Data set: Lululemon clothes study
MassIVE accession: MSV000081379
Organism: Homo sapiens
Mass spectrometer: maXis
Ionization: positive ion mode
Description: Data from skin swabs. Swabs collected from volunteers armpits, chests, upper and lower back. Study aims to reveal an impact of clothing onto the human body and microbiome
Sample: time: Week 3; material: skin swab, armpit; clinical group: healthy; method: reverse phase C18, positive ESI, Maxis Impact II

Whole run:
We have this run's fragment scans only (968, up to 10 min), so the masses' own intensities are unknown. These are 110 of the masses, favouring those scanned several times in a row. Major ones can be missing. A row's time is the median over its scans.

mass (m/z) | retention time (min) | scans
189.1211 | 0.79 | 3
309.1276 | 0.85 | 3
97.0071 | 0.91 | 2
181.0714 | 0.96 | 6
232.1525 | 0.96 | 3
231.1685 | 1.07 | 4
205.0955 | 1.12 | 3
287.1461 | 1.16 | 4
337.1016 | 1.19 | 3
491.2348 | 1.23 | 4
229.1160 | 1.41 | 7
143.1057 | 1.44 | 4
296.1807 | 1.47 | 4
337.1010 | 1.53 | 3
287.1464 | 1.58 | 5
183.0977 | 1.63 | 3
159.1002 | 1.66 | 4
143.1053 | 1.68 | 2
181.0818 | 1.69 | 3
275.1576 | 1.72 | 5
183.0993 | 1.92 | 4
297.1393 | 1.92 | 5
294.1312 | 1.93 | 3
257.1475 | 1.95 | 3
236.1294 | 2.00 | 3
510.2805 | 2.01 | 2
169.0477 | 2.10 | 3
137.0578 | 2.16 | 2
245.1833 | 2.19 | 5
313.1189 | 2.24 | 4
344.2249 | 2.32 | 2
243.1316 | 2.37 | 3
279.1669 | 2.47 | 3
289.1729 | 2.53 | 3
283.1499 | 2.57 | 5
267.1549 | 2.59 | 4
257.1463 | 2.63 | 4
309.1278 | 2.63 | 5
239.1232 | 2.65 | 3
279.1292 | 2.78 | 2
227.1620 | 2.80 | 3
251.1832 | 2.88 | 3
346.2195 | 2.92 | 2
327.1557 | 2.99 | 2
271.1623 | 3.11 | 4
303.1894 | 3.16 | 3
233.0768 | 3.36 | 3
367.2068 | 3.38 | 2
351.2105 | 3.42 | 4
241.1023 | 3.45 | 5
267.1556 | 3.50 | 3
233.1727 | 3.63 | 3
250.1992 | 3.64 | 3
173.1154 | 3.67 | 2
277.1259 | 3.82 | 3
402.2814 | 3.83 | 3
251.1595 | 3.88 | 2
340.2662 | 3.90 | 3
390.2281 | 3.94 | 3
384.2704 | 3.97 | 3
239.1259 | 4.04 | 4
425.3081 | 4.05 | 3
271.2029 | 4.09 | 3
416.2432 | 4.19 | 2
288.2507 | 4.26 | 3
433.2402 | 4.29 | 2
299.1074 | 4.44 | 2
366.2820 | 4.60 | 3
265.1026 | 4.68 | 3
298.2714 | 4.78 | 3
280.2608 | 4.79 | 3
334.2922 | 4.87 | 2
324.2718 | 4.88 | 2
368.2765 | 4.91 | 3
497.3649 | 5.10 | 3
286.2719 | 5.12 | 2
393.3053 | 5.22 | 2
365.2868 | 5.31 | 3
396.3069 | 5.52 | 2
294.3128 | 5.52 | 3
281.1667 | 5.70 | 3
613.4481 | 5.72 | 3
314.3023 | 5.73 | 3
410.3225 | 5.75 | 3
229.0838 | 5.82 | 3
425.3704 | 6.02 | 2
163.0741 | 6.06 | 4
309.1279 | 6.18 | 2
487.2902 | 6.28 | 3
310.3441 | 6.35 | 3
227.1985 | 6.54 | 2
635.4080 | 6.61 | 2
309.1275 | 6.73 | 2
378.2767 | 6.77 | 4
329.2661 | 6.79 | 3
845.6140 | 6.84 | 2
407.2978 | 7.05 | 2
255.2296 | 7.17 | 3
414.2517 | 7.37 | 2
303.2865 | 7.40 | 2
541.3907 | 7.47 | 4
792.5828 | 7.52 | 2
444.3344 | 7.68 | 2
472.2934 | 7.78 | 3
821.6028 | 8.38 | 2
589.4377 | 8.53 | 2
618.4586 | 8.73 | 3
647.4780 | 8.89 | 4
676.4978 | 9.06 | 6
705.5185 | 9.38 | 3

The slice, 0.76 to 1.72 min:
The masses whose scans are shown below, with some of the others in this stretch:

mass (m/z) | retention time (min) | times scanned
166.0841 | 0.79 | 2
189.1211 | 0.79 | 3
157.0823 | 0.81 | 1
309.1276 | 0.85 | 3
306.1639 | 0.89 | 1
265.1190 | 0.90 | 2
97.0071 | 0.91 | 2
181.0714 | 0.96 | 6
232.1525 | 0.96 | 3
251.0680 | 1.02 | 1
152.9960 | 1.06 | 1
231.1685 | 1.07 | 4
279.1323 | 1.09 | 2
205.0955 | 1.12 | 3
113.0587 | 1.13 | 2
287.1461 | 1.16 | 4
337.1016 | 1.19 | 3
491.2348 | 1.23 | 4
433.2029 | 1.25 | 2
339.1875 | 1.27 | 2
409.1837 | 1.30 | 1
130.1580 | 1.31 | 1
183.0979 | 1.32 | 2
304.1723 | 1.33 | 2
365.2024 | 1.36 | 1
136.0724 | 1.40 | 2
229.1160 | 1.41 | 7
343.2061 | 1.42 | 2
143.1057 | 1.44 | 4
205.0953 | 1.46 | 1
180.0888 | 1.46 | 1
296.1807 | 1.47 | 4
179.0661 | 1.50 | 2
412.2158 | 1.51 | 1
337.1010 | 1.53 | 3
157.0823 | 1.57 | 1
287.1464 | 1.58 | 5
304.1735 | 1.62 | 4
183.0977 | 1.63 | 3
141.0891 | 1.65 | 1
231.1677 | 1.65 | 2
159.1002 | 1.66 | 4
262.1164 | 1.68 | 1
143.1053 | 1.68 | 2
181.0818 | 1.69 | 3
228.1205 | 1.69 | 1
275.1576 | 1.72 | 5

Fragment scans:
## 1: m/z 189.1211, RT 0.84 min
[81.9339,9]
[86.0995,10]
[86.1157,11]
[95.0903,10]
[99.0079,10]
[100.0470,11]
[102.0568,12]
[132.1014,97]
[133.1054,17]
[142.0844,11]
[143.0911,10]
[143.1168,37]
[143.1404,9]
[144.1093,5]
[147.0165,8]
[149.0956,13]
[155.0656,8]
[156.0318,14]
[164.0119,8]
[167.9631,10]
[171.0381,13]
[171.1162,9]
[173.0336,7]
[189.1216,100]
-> Likely formula C8H16N2O3 ([M+H]+, ion C8H17N2O3+). This scan alone may not settle the call. Confidence 0.92.
Assigned peaks:
  189.1216 precursor
  143.1168 C7H15N2O+
  142.0844 C7H12NO2+
  132.1014 C6H14NO2+
  102.0568 C4H8NO2+
  99.0079 C4H3O3+
Possible structures for C8H16N2O3 [M+H]+ (probability):
  Gly-Ile, CCC(C)C(NC(=O)CN)C(=O)O, p=0.15
  something else, p=0.85

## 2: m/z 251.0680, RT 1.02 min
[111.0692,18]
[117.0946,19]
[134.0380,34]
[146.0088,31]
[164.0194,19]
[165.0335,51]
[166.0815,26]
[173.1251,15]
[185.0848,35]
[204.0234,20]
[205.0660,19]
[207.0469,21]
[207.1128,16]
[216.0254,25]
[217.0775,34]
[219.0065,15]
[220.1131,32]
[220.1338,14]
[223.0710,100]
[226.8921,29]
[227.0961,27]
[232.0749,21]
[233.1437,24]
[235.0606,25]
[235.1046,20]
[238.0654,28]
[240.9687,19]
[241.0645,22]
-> No confident match or formula.

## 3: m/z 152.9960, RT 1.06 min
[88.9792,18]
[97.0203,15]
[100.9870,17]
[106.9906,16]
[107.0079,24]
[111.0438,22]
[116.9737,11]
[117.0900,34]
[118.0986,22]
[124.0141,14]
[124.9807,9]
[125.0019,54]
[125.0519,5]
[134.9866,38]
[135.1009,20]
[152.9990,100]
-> Precursor loses H2O to 134.9866, CO to 125.0019, CH2O2 to 106.9906, CH2O2 + H2O to 88.9792.

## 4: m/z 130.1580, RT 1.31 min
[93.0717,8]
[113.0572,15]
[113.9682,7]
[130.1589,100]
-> Tentative composition C8H20N+.

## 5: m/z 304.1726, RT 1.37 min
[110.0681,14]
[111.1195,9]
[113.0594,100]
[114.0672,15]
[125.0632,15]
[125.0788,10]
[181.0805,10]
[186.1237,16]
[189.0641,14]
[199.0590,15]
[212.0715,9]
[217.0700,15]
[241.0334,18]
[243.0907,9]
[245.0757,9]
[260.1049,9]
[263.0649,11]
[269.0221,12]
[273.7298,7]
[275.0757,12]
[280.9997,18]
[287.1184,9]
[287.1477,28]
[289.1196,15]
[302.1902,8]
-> Tentative composition C14H26NO6+. This scan alone may not settle the call. Confidence 0.63.
Assigned peaks:
  287.1477 C14H23O6+
  217.0700 C9H13O6+
  113.0594 C6H9O2+
Possible structures for C14H22O6 [M+NH4]+ (probability):
  C=C(C)C(=O)OCCOCCOCCOC(=O)C(=C)C, p=0.19
  something else, p=0.81

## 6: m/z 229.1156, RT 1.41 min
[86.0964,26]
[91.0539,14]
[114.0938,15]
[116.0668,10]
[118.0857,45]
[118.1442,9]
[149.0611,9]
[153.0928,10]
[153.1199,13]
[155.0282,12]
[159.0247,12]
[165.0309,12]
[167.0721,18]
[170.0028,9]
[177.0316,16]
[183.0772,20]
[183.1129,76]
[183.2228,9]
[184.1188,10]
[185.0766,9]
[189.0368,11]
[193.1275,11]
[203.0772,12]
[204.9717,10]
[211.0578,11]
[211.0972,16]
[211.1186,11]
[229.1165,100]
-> Composition C10H17N2O4+; not identified further. This scan alone may not settle the call.

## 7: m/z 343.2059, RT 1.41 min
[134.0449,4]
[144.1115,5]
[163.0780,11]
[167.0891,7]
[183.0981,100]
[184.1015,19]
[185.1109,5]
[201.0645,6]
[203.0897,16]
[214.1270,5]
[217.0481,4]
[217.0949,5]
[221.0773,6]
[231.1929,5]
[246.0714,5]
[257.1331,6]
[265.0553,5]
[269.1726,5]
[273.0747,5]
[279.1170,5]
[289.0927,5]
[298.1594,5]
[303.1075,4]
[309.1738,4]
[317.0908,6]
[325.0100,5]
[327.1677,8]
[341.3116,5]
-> Tentative composition C16H32NaO6+. This scan alone may not settle the call. Confidence 0.90.
Assigned peaks:
  257.1331 C11H22NaO5+
  231.1929 C13H27O3+
  183.0981 C8H16NaO3+

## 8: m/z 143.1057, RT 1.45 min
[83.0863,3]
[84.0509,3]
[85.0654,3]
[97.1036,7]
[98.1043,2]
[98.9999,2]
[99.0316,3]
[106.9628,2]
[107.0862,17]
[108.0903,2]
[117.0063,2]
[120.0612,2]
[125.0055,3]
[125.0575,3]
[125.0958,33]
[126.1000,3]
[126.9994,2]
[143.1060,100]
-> Likely formula C8H14O2 ([M+H]+, ion C8H15O2+). This scan alone may not settle the call. Confidence 0.92.
Assigned peaks:
  143.1060 precursor
  125.0958 C8H13O+
  107.0862 C8H11+
  85.0654 C5H9O+
  83.0863 C6H11+
Possible structures for C8H14O2 [M+H]+ (probability):
  gamma-Octanolactone, CCCCC1CCC(=O)O1, p=0.09
  3,6-Octanedione, CCC(=O)CCC(=O)CC, p=0.04
  6-methylheptane-2,5-dione, CC(=O)CCC(=O)C(C)C, p=0.03
  3-methylheptane-2,6-dione, CC(=O)CCC(C)C(C)=O, p=0.03
  2,5-Octanedione, CCCC(=O)CCC(C)=O, p=0.03
  something else, p=0.78

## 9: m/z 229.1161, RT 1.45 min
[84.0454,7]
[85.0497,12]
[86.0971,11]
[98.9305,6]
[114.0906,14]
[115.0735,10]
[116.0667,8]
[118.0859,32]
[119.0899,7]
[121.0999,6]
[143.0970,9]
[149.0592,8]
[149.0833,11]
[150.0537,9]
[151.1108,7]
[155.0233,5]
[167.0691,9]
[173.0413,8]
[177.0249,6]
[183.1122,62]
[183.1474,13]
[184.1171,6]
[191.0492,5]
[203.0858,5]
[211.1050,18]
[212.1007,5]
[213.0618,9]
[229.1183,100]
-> Likely formula C10H16N2O4 ([M+H]+, ion C10H17N2O4+). This scan alone may not settle the call. Confidence 0.79.
Assigned peaks:
  229.1183 precursor
  183.1122 C9H15N2O2+
  167.0691 C9H11O3+
  150.0537 C8H8NO2+
  149.0592 C9H9O2+
  121.0999 C9H13+
  118.0859 C5H12NO2+
  114.0906 C6H12NO+
  86.0971 C5H12N+
  84.0454 C4H6NO+
Possible structures for C10H16N2O4 [M+H]+ (probability):
  Pyroglutamylvaline, CC(C)C(NC(=O)C1CCC(=O)N1)C(=O)O, p=0.38
  something else, p=0.62

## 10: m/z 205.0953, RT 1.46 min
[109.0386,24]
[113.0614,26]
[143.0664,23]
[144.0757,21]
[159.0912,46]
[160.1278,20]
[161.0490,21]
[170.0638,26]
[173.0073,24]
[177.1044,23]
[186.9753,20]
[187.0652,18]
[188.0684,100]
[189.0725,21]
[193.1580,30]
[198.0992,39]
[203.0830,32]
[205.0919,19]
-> Tentative composition C11H13N2O2+. This scan alone may not settle the call.

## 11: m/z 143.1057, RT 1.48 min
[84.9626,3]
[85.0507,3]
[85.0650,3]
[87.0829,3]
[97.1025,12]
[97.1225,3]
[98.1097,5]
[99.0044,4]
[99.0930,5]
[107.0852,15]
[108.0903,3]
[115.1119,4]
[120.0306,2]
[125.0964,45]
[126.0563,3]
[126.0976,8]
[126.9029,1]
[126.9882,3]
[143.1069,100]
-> Likely formula C8H14O2 ([M+H]+, ion C8H15O2+). This scan alone may not settle the call. Confidence 0.89.
Assigned peaks:
  143.1069 precursor
  125.0964 C8H13O+
  115.1119 C7H15O+
  107.0852 C8H11+
  97.1025 C7H13+
  85.0650 C5H9O+
Possible structures for C8H14O2 [M+H]+ (probability):
  gamma-Octanolactone, CCCCC1CCC(=O)O1, p=0.30
  octane-2,7-dione, CC(=O)CCCCC(C)=O, p=0.03
  1,4-dimethyl-7-oxabicyclo[2.2.1]heptan-2-ol, CC12CCC(C)(O1)C(O)C2, p=0.03
  something else, p=0.64

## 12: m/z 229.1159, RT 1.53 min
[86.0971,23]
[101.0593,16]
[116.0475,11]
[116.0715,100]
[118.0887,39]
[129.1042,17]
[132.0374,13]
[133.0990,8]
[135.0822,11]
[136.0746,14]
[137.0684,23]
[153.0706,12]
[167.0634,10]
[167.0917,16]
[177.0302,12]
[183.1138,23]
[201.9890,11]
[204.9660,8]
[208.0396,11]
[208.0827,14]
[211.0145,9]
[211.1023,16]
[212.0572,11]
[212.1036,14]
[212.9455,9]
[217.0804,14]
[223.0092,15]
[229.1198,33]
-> Likely formula C10H16N2O4 ([M+H]+, ion C10H17N2O4+). Confidence 0.86. Class: Carboxylic acids and derivatives. This scan alone may not settle the call.
Assigned peaks:
  229.1198 precursor
  183.1138 C9H15N2O2+
  136.0746 C8H10NO+
  135.0822 C9H11O+
  133.0990 C5H13N2O2+
  129.1042 C6H13N2O+
  116.0715 C5H10NO2+
  101.0593 C5H9O2+
  86.0971 C5H12N+
Possible structures for C10H16N2O4 [M+H]+ (probability):
  Pyroglutamylvaline, CC(C)C(NC(=O)C1CCC(=O)N1)C(=O)O, p=0.28
  3-(3,6-dioxo-5-propan-2-ylpiperazin-2-yl)propanoic acid, CC(C)C1NC(=O)C(CCC(=O)O)NC1=O, p=0.10
  something else, p=0.62

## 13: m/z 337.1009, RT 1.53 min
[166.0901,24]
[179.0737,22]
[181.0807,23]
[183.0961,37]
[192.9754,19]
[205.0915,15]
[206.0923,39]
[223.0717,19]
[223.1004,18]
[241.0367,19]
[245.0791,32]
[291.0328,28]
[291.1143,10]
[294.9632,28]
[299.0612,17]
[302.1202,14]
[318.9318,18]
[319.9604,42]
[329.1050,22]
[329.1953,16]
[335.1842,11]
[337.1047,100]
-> Tentative composition C18H18NaO5+. This ion alone may not settle the call. Much of the strong signal is not assigned to this ion.

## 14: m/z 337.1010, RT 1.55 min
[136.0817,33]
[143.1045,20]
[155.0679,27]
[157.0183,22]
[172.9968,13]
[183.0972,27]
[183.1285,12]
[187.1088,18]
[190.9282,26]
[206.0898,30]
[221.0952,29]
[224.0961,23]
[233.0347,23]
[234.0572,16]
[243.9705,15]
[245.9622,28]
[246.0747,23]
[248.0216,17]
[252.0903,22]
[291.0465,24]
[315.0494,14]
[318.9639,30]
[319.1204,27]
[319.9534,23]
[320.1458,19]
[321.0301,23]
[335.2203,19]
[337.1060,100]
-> Tentative composition C18H18NaO5+. This ion alone may not settle the call. Much of the strong signal is not assigned to this ion.

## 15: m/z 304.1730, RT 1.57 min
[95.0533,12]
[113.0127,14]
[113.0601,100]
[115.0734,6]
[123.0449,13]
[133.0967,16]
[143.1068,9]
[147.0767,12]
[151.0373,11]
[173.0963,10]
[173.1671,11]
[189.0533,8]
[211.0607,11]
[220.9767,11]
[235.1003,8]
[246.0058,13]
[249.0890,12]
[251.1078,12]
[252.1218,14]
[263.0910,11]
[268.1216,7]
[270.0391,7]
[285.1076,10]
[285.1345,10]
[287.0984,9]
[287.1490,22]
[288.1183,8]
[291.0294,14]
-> Precursor loses NH3 to 287.1490. Ranked ion formulas (unconfirmed): C14H26NO6+, score 0.29.

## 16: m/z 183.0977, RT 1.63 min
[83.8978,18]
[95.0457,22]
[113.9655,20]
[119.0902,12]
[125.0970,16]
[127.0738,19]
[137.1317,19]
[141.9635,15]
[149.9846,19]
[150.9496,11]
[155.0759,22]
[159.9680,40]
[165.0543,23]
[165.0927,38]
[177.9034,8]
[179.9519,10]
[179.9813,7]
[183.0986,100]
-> Tentative composition C6H11N6O+. This scan alone may not settle the call. Much of the strong signal is not assigned to this ion.

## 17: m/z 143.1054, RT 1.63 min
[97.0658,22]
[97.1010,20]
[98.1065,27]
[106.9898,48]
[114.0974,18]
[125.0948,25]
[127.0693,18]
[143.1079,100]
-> Tentative composition C8H15O2+.

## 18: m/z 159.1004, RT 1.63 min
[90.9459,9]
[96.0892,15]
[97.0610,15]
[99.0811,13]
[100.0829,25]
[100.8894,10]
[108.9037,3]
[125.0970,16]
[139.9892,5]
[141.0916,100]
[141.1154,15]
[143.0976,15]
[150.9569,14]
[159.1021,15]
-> Tentative composition C8H15O3+.

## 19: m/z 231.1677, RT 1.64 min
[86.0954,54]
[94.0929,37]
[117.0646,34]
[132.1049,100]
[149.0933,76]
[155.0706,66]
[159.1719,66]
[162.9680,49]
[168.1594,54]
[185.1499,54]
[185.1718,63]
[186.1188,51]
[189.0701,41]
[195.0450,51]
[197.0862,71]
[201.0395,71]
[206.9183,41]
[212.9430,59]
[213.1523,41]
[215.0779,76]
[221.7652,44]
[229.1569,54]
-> Tentative composition C11H23N2O3+. This scan alone may not settle the call.

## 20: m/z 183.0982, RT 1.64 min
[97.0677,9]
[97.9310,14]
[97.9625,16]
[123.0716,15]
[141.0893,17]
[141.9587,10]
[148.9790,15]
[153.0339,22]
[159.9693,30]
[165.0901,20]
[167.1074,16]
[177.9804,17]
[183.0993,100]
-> Tentative composition C6H11N6O+. This scan alone may not settle the call.

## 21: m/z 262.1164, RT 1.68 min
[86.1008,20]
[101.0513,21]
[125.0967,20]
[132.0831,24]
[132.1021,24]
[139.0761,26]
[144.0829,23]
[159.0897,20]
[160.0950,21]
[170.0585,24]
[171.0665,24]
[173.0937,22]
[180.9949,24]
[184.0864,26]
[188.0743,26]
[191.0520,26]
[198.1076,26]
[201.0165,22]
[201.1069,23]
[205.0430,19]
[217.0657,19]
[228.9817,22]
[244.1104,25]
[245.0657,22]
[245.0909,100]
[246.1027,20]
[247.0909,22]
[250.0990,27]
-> Precursor loses NH3 to 245.0909. Ranked ion formulas (unconfirmed): C13H16N3O3+, score 0.62. The first would be C13H15N3O3 as [M+H]+. If C13H16N3O3+: fragments: 245.0909 C13H13N2O3+, 244.1104 C13H14N3O2+, 184.0864 C11H10N3+, 173.0937 C7H13N2O3+, 170.0585 C11H8NO+, 139.0761 C8H11O2+, 125.0967 C8H13O+.

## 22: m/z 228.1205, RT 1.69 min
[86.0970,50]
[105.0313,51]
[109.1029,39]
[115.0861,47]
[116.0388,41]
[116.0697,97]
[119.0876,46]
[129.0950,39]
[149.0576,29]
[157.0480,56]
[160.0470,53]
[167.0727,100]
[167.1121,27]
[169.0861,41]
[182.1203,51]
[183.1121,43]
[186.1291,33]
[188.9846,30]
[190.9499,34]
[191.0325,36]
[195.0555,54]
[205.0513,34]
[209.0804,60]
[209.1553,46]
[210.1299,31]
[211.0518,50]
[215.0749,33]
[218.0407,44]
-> Low-mass fragments fit 116.0697 C5H10NO2+, 109.1029 C8H13+, 86.0970 C5H12N+.

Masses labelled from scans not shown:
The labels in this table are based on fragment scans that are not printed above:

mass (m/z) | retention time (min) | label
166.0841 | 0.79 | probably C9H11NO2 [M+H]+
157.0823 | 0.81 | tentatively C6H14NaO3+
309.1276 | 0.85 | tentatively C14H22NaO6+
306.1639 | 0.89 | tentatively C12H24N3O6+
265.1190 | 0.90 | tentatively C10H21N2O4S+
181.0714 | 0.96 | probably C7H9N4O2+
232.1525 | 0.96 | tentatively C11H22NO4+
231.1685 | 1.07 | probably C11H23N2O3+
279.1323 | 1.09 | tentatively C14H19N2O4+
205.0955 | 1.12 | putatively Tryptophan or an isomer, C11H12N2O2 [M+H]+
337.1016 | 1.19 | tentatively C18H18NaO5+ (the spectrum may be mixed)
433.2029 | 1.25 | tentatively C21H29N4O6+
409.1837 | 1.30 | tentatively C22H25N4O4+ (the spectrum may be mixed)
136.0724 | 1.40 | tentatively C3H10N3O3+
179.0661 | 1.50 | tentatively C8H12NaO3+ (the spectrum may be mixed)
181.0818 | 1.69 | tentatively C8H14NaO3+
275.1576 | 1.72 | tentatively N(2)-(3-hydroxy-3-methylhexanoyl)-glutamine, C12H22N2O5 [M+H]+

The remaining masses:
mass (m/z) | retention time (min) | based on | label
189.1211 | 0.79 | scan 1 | probably C8H16N2O3 [M+H]+
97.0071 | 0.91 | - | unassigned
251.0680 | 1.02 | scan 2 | unassigned
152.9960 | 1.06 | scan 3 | unassigned
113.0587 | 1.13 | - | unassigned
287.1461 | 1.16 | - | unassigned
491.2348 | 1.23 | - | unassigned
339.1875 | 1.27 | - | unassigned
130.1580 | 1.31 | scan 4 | tentatively C8H20N+
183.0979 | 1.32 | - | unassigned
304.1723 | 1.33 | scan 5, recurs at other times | tentatively C14H26NO6+ (perhaps background, or a peak's tail)
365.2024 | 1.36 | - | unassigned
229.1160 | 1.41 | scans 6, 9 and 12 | probably C10H16N2O4 [M+H]+
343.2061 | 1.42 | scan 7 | tentatively C16H32NaO6+
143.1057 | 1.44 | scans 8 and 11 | probably C8H14O2 [M+H]+
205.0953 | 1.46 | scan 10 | tentatively C11H13N2O2+
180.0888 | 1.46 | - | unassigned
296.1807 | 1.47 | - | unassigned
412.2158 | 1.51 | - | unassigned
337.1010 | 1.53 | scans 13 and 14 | tentatively C18H18NaO5+ (the spectrum may be mixed)
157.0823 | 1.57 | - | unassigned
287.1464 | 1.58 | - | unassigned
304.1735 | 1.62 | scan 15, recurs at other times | unassigned (perhaps background, or a peak's tail)
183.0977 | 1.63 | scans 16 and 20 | tentatively C6H11N6O+ (the spectrum may be mixed)
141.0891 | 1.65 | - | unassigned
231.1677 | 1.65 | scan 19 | tentatively C11H23N2O3+
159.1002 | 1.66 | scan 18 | tentatively C8H15O3+
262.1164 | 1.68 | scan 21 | unassigned
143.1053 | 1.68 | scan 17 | tentatively C8H15O2+
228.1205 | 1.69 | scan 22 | unassigned